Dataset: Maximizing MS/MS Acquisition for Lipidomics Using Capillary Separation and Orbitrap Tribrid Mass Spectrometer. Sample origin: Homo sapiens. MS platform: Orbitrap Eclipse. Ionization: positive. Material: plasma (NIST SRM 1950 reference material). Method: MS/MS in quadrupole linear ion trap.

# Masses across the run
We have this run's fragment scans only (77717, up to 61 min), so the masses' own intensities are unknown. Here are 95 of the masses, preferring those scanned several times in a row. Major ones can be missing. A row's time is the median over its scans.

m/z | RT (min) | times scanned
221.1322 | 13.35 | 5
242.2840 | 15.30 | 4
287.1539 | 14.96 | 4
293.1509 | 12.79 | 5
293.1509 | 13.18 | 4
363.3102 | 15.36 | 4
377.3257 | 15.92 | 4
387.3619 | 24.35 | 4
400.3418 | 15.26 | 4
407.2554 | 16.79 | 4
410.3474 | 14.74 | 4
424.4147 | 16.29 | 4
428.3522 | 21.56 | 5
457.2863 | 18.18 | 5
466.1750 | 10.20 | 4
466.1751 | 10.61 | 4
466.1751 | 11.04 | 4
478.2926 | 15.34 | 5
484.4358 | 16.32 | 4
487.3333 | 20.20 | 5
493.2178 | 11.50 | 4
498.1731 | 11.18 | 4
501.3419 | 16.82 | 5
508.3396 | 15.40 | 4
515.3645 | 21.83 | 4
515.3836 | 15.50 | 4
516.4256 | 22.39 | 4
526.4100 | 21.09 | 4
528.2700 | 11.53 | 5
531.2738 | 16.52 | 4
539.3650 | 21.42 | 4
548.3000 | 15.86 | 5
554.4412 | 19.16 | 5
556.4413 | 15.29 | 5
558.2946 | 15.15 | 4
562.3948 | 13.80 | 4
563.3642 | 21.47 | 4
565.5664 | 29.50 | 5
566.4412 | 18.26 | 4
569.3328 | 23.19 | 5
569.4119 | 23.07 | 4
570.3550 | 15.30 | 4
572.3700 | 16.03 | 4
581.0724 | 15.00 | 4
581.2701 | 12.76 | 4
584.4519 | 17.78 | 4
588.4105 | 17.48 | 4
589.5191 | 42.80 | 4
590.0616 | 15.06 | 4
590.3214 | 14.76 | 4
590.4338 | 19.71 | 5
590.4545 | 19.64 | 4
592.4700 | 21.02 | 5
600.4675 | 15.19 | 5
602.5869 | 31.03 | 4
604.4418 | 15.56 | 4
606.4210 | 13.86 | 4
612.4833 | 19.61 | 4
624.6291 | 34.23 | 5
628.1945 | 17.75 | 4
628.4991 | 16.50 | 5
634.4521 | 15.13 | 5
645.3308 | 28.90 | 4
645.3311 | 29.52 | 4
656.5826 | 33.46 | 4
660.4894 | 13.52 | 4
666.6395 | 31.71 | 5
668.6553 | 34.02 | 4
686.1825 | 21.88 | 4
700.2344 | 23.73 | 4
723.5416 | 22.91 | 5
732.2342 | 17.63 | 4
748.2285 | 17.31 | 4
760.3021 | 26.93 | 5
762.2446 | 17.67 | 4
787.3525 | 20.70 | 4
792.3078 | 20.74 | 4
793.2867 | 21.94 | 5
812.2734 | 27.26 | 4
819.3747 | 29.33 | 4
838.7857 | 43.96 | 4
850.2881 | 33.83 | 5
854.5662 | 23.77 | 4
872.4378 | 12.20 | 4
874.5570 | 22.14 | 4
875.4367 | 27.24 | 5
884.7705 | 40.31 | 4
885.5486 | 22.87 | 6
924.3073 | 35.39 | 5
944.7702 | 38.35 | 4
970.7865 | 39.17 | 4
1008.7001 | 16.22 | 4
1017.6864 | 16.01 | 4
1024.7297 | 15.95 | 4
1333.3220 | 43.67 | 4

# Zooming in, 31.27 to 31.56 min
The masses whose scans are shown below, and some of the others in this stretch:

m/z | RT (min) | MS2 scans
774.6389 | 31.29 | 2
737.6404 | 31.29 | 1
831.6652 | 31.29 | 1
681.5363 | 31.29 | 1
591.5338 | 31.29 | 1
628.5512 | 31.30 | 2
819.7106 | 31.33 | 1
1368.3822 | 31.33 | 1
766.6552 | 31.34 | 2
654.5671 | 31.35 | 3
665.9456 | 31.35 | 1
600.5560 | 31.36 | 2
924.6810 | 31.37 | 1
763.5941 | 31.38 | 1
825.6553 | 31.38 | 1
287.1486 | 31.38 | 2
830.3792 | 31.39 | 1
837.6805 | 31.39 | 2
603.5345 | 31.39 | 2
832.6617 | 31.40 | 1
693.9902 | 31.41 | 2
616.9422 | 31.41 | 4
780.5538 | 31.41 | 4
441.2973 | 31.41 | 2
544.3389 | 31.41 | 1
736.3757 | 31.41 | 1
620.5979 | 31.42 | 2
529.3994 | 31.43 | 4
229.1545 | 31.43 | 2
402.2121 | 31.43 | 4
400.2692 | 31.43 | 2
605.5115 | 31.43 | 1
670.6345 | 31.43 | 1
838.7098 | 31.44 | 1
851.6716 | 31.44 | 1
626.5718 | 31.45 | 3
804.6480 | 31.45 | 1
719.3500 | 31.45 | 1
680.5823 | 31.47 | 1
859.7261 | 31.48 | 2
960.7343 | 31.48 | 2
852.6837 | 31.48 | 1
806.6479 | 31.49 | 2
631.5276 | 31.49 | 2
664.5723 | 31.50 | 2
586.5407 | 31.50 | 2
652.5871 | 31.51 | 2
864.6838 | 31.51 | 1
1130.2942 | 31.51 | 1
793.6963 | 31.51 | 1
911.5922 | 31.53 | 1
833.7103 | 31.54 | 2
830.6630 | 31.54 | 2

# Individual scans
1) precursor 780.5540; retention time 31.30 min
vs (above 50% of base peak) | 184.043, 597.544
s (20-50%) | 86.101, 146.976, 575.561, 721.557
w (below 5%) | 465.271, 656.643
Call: A weak lead: PC 36:5, C44H79NO8P, [M]+. A better scan would help confirm this.
Peaks: 597.544 C37H73O5+ (loss of C7H6NO3P)

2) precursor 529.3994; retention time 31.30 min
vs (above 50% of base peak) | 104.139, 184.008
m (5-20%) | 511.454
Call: Ion formula probably C32H53N2O4+. A better scan would help confirm this. Some main peaks are unassigned, so the spectrum may be mixed.

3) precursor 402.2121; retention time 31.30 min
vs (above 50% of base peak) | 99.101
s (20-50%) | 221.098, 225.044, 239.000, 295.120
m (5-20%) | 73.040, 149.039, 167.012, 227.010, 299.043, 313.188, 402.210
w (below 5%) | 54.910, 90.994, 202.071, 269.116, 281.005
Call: Likely siloxane background ion. A better scan would help confirm this.

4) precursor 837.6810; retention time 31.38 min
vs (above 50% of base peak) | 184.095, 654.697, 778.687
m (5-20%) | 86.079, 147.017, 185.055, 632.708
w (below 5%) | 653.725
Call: Ion formula probably C47H95N2NaO6P+. A better scan would help confirm this.

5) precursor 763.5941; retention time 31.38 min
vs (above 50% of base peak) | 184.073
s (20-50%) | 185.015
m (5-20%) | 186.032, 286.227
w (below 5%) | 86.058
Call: Ion formula probably C41H84N2O8P+.
Peaks: 184.073 C5H15NO4P+

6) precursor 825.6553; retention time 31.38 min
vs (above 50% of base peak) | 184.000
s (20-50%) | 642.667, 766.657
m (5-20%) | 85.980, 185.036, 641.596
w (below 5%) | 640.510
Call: A weak lead: PC O-40:4, C48H90NO7P, [M+H]+. What was isolated is the M+1 isotope of that ion.

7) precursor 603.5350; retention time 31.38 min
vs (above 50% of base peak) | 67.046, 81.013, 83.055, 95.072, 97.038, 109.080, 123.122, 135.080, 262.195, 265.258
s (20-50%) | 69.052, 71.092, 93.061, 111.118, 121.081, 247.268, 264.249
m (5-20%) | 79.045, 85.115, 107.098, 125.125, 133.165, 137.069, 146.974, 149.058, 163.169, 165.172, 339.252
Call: Ion formula probably C39H71O4+.

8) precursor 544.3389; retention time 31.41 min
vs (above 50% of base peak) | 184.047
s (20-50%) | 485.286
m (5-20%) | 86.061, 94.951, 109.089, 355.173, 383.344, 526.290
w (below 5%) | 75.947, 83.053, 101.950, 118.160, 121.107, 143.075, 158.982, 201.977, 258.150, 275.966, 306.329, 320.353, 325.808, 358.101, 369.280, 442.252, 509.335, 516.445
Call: Ion formula probably C28H51NO7P+.

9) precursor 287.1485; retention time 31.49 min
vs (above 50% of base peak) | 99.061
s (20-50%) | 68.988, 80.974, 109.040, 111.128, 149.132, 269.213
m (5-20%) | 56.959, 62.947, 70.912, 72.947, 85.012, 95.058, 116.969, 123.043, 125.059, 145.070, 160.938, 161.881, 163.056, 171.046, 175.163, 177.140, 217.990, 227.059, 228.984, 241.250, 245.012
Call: Unassigned.

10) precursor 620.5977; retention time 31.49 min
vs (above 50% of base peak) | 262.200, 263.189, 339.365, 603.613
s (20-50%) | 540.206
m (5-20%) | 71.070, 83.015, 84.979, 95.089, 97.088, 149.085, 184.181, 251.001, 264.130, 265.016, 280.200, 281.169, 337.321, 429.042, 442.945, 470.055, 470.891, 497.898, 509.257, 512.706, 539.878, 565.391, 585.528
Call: Ion formula probably C40H78NO3+. Another ion of the same compound would help confirm this. Some main peaks are unassigned, so the spectrum may be mixed.

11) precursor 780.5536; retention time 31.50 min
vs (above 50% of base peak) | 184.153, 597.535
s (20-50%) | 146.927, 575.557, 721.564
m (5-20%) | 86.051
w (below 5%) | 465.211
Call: Ion formula probably C44H79NO8P+.

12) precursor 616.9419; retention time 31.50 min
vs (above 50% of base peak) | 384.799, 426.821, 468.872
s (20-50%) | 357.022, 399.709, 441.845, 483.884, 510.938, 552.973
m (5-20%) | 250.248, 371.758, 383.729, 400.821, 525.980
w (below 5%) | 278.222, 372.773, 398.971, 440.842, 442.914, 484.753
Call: Likely inorganic or metal-containing ion.

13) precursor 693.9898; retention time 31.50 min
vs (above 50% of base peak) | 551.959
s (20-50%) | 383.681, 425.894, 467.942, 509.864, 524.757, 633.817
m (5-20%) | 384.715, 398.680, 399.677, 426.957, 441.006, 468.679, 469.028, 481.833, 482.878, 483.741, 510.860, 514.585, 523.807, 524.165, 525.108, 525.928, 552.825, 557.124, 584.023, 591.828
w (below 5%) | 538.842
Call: Likely inorganic or metal-containing ion.

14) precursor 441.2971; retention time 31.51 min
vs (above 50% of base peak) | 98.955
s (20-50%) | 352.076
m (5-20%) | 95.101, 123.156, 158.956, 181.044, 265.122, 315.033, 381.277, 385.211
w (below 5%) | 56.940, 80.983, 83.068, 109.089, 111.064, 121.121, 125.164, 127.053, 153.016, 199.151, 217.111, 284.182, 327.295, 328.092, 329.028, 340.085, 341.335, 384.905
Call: Ion formula probably C26H42NaO4+. A better scan would help confirm this. Some main peaks are unassigned, so the spectrum may be mixed.

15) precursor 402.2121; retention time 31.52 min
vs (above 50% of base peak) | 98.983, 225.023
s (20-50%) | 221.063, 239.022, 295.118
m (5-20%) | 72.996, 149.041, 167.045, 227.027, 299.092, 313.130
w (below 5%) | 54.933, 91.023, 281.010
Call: Likely siloxane background ion. A better scan would help confirm this.

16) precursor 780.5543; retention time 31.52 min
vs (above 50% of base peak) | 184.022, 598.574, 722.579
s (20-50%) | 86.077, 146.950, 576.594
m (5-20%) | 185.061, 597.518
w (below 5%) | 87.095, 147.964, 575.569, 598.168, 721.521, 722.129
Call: Ion formula probably C44H79NO8P+.

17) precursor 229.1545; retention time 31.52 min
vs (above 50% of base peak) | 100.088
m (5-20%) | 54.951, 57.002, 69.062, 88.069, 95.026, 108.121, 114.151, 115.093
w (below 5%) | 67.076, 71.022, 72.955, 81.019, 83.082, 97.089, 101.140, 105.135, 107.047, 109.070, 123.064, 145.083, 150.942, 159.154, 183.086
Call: Ion formula probably C11H21N2O3+. A better scan would help confirm this.

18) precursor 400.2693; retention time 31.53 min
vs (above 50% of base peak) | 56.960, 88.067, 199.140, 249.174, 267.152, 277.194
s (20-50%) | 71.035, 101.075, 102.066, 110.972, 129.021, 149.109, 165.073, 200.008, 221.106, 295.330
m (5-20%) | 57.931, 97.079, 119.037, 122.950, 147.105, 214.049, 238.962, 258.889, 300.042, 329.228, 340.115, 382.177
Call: Ion formula probably C21H38NO6+. A better scan would help confirm this. Some main peaks are unassigned, so the spectrum may be mixed.

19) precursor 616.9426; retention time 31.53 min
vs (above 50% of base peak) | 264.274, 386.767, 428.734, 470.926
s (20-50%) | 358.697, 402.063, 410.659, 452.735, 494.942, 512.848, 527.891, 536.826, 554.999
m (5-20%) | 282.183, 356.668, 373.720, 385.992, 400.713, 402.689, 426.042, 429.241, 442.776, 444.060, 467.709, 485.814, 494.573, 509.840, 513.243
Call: Likely inorganic or metal-containing ion.

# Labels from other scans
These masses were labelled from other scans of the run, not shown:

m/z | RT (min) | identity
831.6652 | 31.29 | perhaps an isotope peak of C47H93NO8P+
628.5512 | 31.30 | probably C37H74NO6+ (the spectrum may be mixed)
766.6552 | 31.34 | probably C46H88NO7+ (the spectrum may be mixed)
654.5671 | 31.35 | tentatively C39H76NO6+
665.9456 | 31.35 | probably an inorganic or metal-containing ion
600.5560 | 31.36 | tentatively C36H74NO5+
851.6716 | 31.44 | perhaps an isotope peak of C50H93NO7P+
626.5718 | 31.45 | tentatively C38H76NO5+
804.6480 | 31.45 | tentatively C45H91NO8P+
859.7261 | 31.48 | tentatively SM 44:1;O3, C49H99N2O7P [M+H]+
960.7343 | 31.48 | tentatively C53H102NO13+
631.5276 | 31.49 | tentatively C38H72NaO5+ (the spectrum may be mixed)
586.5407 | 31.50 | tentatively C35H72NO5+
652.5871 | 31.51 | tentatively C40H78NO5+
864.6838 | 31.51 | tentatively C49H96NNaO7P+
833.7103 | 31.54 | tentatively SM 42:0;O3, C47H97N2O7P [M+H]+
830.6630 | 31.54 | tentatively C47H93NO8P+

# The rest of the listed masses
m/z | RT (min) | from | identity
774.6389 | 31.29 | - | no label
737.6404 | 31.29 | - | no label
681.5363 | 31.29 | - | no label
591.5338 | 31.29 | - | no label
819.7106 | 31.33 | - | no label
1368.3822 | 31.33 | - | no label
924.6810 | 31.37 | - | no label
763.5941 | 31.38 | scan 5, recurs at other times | tentatively C41H84N2O8P+ (perhaps background, or a peak's tail)
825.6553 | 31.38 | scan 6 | perhaps an isotope peak of C48H91NO7P+
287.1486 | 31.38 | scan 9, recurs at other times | no label (perhaps background, or a peak's tail)
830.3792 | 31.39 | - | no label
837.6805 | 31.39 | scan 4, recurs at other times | tentatively C47H95N2NaO6P+ (perhaps background, or a peak's tail)
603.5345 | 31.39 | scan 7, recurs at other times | tentatively C39H71O4+ (perhaps background, or a peak's tail)
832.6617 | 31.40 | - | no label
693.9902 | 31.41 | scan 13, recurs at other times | probably an inorganic or metal-containing ion (perhaps background, or a peak's tail)
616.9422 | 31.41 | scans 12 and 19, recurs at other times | probably an inorganic or metal-containing ion (perhaps background, or a peak's tail)
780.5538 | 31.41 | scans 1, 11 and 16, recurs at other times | tentatively PC 36:5, C44H79NO8P [M]+ (perhaps background, or a peak's tail)
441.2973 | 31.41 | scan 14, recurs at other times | tentatively C26H42NaO4+ (the spectrum may be mixed) (perhaps background, or a peak's tail)
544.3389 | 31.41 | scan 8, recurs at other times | tentatively C28H51NO7P+ (perhaps background, or a peak's tail)
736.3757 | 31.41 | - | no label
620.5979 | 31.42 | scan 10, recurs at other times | tentatively C40H78NO3+ (the spectrum may be mixed) (perhaps background, or a peak's tail)
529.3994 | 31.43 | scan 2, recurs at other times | tentatively C32H53N2O4+ (the spectrum may be mixed) (perhaps background, or a peak's tail)
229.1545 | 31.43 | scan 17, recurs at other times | tentatively C11H21N2O3+ (perhaps background, or a peak's tail)
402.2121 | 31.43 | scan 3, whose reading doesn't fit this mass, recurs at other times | no label (perhaps background, or a peak's tail)
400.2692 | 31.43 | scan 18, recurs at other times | tentatively C21H38NO6+ (the spectrum may be mixed) (perhaps background, or a peak's tail)
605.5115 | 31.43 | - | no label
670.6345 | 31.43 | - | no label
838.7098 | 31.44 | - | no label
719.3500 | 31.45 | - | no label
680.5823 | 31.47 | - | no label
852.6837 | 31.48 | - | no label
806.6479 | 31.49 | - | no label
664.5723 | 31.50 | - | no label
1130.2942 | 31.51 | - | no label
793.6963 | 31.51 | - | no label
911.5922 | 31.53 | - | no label